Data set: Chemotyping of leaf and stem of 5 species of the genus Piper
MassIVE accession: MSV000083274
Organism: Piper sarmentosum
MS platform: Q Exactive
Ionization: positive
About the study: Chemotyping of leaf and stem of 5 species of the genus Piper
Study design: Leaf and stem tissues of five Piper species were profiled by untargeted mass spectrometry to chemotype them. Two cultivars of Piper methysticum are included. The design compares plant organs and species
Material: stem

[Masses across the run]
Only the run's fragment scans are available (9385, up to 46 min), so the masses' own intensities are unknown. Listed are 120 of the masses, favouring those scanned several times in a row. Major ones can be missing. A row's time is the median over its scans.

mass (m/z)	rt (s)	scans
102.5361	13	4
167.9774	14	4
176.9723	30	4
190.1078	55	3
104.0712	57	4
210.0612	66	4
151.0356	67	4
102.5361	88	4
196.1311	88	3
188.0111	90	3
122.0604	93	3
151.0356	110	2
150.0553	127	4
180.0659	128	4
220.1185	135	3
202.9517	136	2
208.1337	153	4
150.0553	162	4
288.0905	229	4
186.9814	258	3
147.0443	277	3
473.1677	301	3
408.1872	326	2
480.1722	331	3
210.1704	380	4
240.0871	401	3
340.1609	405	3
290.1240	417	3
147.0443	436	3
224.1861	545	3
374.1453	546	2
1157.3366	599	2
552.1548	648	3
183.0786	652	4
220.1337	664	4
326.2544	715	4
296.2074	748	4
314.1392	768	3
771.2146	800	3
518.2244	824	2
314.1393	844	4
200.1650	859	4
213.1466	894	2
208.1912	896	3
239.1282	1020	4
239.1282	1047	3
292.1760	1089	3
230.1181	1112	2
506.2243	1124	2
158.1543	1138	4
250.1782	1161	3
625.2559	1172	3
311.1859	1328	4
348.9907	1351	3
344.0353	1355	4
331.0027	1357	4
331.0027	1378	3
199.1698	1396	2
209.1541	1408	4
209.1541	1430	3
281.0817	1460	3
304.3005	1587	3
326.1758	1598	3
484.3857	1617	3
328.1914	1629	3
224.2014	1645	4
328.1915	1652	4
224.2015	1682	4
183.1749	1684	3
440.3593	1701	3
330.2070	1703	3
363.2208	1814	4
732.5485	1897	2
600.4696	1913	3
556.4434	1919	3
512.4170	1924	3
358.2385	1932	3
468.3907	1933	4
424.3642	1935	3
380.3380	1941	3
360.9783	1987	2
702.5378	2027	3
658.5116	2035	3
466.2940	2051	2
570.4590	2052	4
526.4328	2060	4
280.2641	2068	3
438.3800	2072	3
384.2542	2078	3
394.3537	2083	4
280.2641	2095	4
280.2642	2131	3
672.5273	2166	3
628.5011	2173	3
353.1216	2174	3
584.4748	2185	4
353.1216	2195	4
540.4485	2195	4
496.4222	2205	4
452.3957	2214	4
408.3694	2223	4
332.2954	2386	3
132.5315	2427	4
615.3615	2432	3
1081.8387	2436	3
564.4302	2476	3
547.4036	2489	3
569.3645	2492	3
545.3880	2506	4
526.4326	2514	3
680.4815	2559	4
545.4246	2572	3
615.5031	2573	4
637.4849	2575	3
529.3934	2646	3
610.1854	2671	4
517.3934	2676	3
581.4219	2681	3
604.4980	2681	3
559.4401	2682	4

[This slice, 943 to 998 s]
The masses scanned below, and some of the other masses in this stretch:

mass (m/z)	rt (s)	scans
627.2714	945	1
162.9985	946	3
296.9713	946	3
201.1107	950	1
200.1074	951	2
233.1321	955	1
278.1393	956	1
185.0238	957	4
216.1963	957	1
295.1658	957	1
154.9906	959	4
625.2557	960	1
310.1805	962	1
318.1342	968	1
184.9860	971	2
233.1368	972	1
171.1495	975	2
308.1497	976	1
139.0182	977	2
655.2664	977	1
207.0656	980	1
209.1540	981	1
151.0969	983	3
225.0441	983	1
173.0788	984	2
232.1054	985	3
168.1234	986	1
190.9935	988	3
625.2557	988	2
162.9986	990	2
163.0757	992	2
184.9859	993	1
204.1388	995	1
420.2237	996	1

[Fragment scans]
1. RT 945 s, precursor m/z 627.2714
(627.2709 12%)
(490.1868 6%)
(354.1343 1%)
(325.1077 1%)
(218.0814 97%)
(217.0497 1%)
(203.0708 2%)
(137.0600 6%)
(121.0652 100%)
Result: By mass alone: 137.0600 C8H9O2+, 121.0652 C8H9O+. Formula candidates: C36H39N2O8+, score 0.42.

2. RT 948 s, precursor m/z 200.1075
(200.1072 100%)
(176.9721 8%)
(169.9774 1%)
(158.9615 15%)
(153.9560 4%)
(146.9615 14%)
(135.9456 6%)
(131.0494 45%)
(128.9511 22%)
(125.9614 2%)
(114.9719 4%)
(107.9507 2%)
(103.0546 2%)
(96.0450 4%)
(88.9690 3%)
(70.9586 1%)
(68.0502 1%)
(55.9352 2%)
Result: Best ion formula, uncertain: C13H14NO+. The call may need more than this one scan.

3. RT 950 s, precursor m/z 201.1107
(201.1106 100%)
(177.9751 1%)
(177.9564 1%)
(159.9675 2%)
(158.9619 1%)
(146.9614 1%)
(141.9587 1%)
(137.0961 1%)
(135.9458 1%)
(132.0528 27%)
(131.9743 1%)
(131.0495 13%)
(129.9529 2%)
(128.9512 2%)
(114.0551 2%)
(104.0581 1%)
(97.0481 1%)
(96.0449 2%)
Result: Unassigned.

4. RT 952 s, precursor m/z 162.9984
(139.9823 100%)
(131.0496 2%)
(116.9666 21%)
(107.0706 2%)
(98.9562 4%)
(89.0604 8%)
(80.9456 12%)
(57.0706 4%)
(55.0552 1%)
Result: Likely inorganic or metal-containing ion.

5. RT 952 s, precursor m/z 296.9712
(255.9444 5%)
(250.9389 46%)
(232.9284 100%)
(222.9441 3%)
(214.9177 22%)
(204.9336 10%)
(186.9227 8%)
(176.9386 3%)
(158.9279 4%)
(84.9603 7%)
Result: Likely inorganic or metal-containing ion.

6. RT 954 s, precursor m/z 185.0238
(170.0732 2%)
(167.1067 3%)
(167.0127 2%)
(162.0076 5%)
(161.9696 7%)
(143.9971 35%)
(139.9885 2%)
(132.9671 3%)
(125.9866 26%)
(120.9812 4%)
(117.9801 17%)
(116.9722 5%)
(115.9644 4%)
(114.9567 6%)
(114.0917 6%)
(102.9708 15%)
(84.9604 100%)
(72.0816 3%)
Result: Likely inorganic or metal-containing ion.

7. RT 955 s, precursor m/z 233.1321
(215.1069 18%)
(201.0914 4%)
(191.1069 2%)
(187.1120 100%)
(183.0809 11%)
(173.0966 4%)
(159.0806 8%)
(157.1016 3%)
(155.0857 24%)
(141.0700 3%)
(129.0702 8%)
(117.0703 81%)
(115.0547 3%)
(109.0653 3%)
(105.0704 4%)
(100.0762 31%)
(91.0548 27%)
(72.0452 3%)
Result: Best ion formula, uncertain: C18H17+. The call may need more than this one scan.

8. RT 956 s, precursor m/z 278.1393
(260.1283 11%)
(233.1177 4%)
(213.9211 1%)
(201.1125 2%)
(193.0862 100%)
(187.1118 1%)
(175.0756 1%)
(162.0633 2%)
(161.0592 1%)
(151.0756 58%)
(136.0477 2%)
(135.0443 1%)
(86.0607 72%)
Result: C15H20NO4+; most likely C15H19NO4 as [M+H]+. No structure assigned.
Peaks:
- 86.0607 C4H8NO+ (C11H12O3 lost)
- 151.0756 C9H11O2+ (C6H9NO2 lost)
- 193.0862 C11H13O3+ (C4H7NO lost)
- 233.1177 C14H17O3+ (CH3NO lost)
- 260.1283 C15H18NO3+ (H2O lost)
Structure candidates for C15H19NO4 [M+H]+, most likely first:
- 0.18 COc1ccc(CCC(=O)N2CCCC2=O)cc1OC (in silico)
- 0.82 other

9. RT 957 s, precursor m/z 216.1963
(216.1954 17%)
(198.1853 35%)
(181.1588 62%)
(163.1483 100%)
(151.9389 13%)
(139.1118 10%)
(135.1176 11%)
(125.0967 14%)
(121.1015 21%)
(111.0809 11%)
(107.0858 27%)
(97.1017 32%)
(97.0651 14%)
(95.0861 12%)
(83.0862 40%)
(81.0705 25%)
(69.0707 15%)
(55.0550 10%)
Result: C12H26NO2+; most likely C12H25NO2 as [M+H]+. No structure assigned.
Peaks:
- 55.0550 C4H7+ (C8H19NO2 lost)
- 69.0707 C5H9+ (C7H17NO2 lost)
- 81.0705 C6H9+
- 83.0862 C6H11+ (C6H15NO2 lost)
- 95.0861 C7H11+
- 97.0651 C6H9O+
- 97.1017 C7H13+ (C5H13NO2 lost)
- 107.0858 C8H11+
- 111.0809 C7H11O+
- 121.1015 C9H13+
- 135.1176 C10H15+
- 139.1118 C9H15O+
- 163.1483 C12H19+ (2 H2O + NH3 lost)
- 181.1588 C12H21O+ (H2O + NH3 lost)
- 198.1853 C12H24NO+ (H2O lost)
- 216.1954 C12H26NO2+ (precursor)
Structure candidates for C12H25NO2 [M+H]+, most likely first:
- 0.16 12-hydroxydodecanamide, NC(=O)CCCCCCCCCCCO
- 0.04 12-Aminododecanoic acid, NCCCCCCCCCCCC(=O)O
- 0.80 other

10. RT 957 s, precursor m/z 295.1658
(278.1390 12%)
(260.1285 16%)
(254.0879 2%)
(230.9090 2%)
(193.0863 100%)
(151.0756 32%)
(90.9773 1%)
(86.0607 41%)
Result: Appears at about the same time as scan 8, and together they fit one molecule, C15H19NO4, as [M+H]+ there and [M+NH4]+ here. So this ion is probably C15H23N2O4+.
Peaks:
- 86.0607 C4H8NO+
- 151.0756 C9H11O2+ (C6H12N2O2 lost)
- 193.0863 C11H13O3+ (C4H10N2O lost)
- 260.1285 C15H18NO3+ (H2O + NH3 lost)
- 278.1390 C15H20NO4+ (NH3 lost)
Structure candidates for C15H19NO4 [M+NH4]+, most likely first:
- 0.18 COc1ccc(CCC(=O)N2CCCC2=O)cc1OC (in silico)
- 0.82 other

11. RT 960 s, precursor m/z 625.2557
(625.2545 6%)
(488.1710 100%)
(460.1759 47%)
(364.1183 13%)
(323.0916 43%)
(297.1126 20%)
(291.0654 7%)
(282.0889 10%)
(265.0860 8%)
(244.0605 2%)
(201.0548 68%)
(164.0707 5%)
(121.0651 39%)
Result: [M+H]+ of C36H36N2O8; a weak lead is Cannabisin D, COc1cc(C2c3cc(O)c(OC)cc3C=C(C(=O)NCCc3ccc(O)cc3)C2C(=O)NCCc2ccc(O)cc2)ccc1O or something close to it.
Peaks:
- 121.0651 C8H9O+
- 164.0707 C9H10NO2+
- 201.0548 C12H9O3+
- 265.0860 C17H13O3+
- 282.0889 C17H14O4+•
- 291.0654 C18H11O4+
- 297.1126 C18H17O4+
- 323.0916 C19H15O5+
- 364.1183 C21H18NO5+
- 460.1759 C27H26NO6+ (C9H11NO2 lost)
- 488.1710 C28H26NO7+ (C8H11NO lost)
- 625.2545 C36H37N2O8+ (precursor)
Structure candidates for C36H36N2O8 [M+H]+, most likely first:
- 0.32 Cannabisin D, COc1cc(C2c3cc(O)c(OC)cc3C=C(C(=O)NCCc3ccc(O)cc3)C2C(=O)NCCc2ccc(O)cc2)ccc1O
- 0.08 COc1cc(C2c3cc(O)c(OC)cc3C(=CC(=O)NCCc3ccc(O)cc3)C2C(=O)NCCc2ccc(O)cc2)ccc1O
- 0.06 Grossamide or its isomer, COc1cc(C2Oc3c(OC)cc(C=CC(=O)NCCc4ccc(O)cc4)cc3C2C(=O)NCCc2ccc(O)cc2)ccc1O
- 0.03 Heliotropamide, COc1cc(C=C2C(=O)N(CCc3ccc(O)cc3)C(c3ccc(O)c(OC)c3)C2C(=O)NCCc2ccc(O)cc2)ccc1O
- 0.03 COc1cc(C=C(C(=O)NCCc2ccc(O)cc2)C(=Cc2ccc(O)c(OC)c2)C(=O)NCCc2ccc(O)cc2)ccc1O
- 0.48 other

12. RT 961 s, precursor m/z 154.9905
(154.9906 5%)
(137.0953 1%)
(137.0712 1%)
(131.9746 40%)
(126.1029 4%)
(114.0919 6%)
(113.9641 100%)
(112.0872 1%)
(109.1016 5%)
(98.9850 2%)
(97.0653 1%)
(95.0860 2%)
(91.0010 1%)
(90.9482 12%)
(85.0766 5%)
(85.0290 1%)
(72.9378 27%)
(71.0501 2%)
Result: Likely inorganic or metal-containing ion.

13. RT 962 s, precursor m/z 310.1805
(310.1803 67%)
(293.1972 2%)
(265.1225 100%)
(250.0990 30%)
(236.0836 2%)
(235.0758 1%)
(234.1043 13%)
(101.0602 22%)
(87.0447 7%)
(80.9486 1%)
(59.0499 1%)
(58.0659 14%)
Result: Level 2: Atherosperminine | C20H23NO2 | [M+H]+ | COc1cc(CCN(C)C)c2ccc3ccccc3c2c1OC Isomers are not excluded. (Alkaloids and derivatives / 6,6a-secoaporphines).
Peaks:
- 58.0659 C3H8N+
- 234.1043 C17H14O+•
- 250.0990 C17H14O2+•
- 265.1225 C18H17O2+ (C2H7N lost)
- 310.1803 C20H24NO2+ (precursor)

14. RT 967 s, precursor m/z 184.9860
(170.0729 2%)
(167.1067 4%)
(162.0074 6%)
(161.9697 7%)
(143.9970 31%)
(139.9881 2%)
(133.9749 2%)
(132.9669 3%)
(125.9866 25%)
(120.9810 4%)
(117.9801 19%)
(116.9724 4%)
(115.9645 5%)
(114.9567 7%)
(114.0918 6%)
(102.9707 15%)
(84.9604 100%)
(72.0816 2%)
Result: Likely inorganic or metal-containing ion.

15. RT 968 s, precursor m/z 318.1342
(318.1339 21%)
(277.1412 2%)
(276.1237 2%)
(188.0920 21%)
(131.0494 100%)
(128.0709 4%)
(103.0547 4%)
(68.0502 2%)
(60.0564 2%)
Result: C17H20NO5+; most likely C17H19NO5 as [M+H]+. No structure assigned.
Peaks:
- 131.0494 C9H7O+ (C8H13NO4 lost)
- 188.0920 C8H14NO4+ (C9H6O lost)
- 318.1339 C17H20NO5+ (precursor)
Structure candidates for C17H19NO5 [M+H]+, most likely first:
- 0.43 CC(=O)OC1CN(C(=O)C=Cc2ccccc2)CC1OC(C)=O
- 0.12 COC(=O)C1CC(OC(C)=O)CN1C(=O)C=Cc1ccccc1
- 0.45 other

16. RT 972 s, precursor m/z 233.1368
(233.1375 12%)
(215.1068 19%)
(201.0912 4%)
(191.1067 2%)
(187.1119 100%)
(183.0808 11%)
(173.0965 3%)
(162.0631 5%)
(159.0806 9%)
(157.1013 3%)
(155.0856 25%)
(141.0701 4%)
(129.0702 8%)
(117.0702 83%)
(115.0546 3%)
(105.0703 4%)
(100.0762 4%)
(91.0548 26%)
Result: Possibly a dimer of the ion at 117.0702. By mass alone: 129.0702 C10H9+, 117.0702 C9H9+, 91.0548 C7H7+. Commonly read as 91.0548 (benzyl or tropylium), though other structures fit.

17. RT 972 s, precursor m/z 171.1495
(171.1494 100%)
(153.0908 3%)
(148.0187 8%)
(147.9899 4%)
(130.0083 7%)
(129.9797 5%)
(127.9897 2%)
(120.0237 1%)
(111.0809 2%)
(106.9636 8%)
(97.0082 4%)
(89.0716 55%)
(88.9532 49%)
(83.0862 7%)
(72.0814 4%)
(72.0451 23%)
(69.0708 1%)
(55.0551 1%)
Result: [M+H]+ of C9H18N2O; best candidate, uncertain: 3-Cyclohexyl-1,1-dimethylurea, CN(C)C(=O)NC1CCCCC1.
Peaks:
- 72.0451 C3H6NO+ (C6H13N lost)
- 72.0814 C4H10N+ (C5H9NO lost)
- 83.0862 C6H11+ (C3H8N2O lost)
- 89.0716 C3H9N2O+ (C6H10 lost)
- 171.1494 C9H19N2O+ (precursor)
Structure candidates for C9H18N2O [M+H]+, most likely first:
- 0.52 3-Cyclohexyl-1,1-dimethylurea, CN(C)C(=O)NC1CCCCC1
- 0.48 other

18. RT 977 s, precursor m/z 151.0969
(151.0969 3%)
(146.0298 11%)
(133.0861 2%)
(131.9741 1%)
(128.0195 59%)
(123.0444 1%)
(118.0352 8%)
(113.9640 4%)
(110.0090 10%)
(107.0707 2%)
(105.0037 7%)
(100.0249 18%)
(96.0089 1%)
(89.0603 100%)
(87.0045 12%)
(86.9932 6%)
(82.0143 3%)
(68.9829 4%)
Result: [M+H]+ of C6H14O4, probably Triethylene glycol, OCCOCCOCCO. Some main peaks are unassigned, so the spectrum may be mixed.

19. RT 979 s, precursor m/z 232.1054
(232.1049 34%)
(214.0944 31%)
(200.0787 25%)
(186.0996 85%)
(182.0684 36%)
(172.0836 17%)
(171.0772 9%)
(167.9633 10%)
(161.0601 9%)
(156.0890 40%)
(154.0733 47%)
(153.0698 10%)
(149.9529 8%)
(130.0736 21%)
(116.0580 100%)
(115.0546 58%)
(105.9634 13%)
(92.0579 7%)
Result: Composition C14H15O3+; not identified further. The selected precursor is its M+1 isotope peak.

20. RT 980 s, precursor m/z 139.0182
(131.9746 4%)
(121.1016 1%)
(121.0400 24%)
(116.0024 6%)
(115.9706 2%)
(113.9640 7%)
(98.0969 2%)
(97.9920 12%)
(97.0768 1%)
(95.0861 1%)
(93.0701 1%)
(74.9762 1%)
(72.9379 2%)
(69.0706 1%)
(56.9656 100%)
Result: Likely calcium adduct ion: CaC4H7N2O+.

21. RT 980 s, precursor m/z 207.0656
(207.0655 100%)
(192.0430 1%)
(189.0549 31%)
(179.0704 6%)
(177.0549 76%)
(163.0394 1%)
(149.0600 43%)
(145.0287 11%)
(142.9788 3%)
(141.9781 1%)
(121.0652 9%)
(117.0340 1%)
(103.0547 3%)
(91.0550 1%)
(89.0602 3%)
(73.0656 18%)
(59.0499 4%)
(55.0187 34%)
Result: C11H11O4+; most likely C11H10O4 as [M+H]+. No structure assigned.
Peaks:
- 55.0187 C3H3O+ (C8H8O3 lost)
- 59.0499 C3H7O+ (C8H4O3 lost)
- 121.0652 C8H9O+ (C3H2O3 lost)
- 145.0287 C9H5O2+ (C2H6O2 lost)
- 149.0600 C9H9O2+ (C2H2O2 lost)
- 177.0549 C10H9O3+ (CH2O lost)
- 179.0704 C10H11O3+ (CO lost)
- 189.0549 C11H9O3+ (H2O lost)
- 207.0655 C11H11O4+ (precursor)
Structure candidates for C11H10O4 [M+H]+, most likely first:
- 0.27 3-Methoxy-4,5-methylenedioxycinnamaldehyde, COc1cc(C=CC=O)cc2c1OCO2
- 0.07 4-hydroxy-3-methoxy-5-(3-oxoprop-1-enyl)benzaldehyde, COc1cc(C=O)cc(C=CC=O)c1O
- 0.66 other

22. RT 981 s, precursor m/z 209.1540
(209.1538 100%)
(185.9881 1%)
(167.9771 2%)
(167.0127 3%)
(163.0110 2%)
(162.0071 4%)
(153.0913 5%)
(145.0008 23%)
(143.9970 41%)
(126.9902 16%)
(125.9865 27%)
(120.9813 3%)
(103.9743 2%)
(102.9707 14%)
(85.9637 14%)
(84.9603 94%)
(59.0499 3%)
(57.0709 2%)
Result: Best ion formula, uncertain: C13H21O2+. The call may need more than this one scan. Some main peaks are unassigned, so the spectrum may be mixed.

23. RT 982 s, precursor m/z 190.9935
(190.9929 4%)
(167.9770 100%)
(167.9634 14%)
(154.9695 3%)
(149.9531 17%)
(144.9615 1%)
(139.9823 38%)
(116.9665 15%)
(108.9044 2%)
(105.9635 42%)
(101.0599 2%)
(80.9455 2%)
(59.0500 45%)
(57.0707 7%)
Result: Likely inorganic or metal-containing ion.

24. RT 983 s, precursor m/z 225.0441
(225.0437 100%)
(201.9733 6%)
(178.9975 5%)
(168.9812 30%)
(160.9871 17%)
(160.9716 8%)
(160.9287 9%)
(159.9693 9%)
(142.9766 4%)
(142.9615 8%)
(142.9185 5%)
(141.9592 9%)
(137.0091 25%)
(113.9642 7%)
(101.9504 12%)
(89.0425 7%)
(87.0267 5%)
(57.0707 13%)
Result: Likely inorganic or metal-containing ion.

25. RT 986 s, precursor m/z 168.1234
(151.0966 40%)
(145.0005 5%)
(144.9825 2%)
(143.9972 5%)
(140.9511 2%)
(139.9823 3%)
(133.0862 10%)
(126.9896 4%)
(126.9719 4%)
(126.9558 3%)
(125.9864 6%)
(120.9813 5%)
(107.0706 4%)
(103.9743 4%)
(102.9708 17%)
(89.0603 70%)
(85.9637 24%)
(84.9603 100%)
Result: C6H18NO4+; most likely C6H14O4 as [M+NH4]+. No structure assigned. Some main peaks are unassigned, so the spectrum may be mixed.

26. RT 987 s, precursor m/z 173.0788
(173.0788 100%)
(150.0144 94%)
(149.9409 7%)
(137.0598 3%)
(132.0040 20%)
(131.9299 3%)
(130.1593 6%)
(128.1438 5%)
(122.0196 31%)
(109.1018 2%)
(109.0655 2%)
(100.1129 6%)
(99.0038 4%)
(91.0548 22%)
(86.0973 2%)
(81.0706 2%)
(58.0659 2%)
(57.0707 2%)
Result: Composition C6H14NaO4+; not identified further. This ion alone may not settle the call. Some main peaks are unassigned, so the spectrum may be mixed.

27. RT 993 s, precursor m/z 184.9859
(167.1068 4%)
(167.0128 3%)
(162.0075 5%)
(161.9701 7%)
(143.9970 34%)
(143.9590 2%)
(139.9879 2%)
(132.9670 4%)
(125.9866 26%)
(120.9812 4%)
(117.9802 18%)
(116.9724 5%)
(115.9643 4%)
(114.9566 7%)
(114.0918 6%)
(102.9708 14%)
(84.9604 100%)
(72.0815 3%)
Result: Likely inorganic or metal-containing ion.

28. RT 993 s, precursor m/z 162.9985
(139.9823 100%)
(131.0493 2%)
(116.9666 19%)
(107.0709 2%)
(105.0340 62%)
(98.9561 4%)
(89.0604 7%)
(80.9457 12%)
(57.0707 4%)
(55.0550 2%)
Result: Likely inorganic or metal-containing ion.

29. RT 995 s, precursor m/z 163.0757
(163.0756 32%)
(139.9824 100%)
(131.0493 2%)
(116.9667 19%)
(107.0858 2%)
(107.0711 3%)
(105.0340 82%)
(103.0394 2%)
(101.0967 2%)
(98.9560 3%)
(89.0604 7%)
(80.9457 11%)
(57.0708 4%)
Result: Composition C10H11O2+; not identified further. This scan alone may not settle the call. Some main peaks are unassigned, so the spectrum may be mixed.

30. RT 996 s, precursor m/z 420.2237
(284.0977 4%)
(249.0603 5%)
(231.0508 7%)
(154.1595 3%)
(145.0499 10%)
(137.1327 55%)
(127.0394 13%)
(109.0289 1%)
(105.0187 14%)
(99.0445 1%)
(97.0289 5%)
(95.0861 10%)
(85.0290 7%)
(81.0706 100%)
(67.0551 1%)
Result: [M+NH4]+ of C19H30O9; a weak lead is C=CC(C)(CCC=C(C)C)OC1OC(COC(=O)CC(=O)O)C(O)C(O)C1O or something close to it.
Peaks:
- 81.0706 C6H9+
- 85.0290 C4H5O2+
- 95.0861 C7H11+
- 97.0289 C5H5O2+
- 105.0187 C3H5O4+
- 127.0394 C6H7O3+
- 137.1327 C10H17+
- 145.0499 C6H9O4+
- 231.0508 C9H11O7+ (C10H23NO2 lost)
- 249.0603 C9H13O8+ (C10H21NO lost)
- 284.0977 C9H18NO9+ (C10H16 lost)
Structure candidates for C19H30O9 [M+NH4]+, most likely first:
- 0.32 C=CC(C)(CCC=C(C)C)OC1OC(COC(=O)CC(=O)O)C(O)C(O)C1O
- 0.32 CC(C)=CCCC(C)=CCOC1OC(COC(=O)CC(=O)O)C(O)C(O)C1O
- 0.36 other

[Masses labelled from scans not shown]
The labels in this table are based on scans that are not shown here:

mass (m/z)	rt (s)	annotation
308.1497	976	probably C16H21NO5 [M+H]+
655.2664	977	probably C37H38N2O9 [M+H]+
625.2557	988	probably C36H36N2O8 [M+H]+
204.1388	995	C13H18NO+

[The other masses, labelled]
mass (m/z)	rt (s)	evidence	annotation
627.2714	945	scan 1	unknown
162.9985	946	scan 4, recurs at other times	probably an inorganic or metal-containing ion (perhaps background, or a peak's tail)
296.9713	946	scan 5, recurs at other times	probably an inorganic or metal-containing ion (perhaps background, or a peak's tail)
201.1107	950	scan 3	unknown
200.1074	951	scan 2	tentatively C13H14NO+
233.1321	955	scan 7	tentatively C18H17+
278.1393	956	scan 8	probably C15H19NO4 [M+H]+
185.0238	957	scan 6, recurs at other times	probably an inorganic or metal-containing ion (perhaps background, or a peak's tail)
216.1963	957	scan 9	probably C12H25NO2 [M+H]+
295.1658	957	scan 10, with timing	probably [M+NH4]+ of the molecule that gives 278.1393 (C15H19NO4)
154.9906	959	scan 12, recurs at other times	probably an inorganic or metal-containing ion (perhaps background, or a peak's tail)
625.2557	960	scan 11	tentatively Cannabisin D or an isomer, C36H36N2O8 [M+H]+
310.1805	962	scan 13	putatively Atherosperminine, C20H23NO2 [M+H]+
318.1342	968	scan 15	probably C17H19NO5 [M+H]+
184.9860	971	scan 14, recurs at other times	probably an inorganic or metal-containing ion (perhaps background, or a peak's tail)
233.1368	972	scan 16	unknown
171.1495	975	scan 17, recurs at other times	tentatively 3-Cyclohexyl-1,1-dimethylurea, C9H18N2O [M+H]+ (perhaps background, or a peak's tail)
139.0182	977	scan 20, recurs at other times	probably a calcium adduct ion (perhaps background, or a peak's tail)
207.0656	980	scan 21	probably C11H10O4 [M+H]+
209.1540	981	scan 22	tentatively C13H21O2+ (the spectrum may be mixed)
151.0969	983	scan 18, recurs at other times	likely Triethylene glycol, C6H14O4 [M+H]+ (the spectrum may be mixed), usually a lab contaminant (perhaps background, or a peak's tail)
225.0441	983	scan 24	probably an inorganic or metal-containing ion
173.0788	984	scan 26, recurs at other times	probably C6H14NaO4+ (the spectrum may be mixed) (perhaps background, or a peak's tail)
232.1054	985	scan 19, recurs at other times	perhaps an isotope peak of C14H15O3+ (perhaps background, or a peak's tail)
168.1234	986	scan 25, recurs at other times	probably C6H14O4 [M+NH4]+ (the spectrum may be mixed) (perhaps background, or a peak's tail)
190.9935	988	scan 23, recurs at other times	probably an inorganic or metal-containing ion (perhaps background, or a peak's tail)
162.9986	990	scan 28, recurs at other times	probably an inorganic or metal-containing ion (perhaps background, or a peak's tail)
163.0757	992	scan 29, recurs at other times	probably C10H11O2+ (the spectrum may be mixed) (perhaps background, or a peak's tail)
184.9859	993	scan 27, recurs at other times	probably an inorganic or metal-containing ion (perhaps background, or a peak's tail)
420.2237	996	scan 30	tentatively C=CC(C)(CCC=C(C)C)OC1OC(COC(=O)CC(=O)O)C(O)C(O)C1O or an isomer, C19H30O9 [M+NH4]+

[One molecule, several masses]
- At 956 s, 2 masses probably come from one molecule, C15H19NO4: 278.1393 [M+H]+ and 295.1658 [M+NH4]+.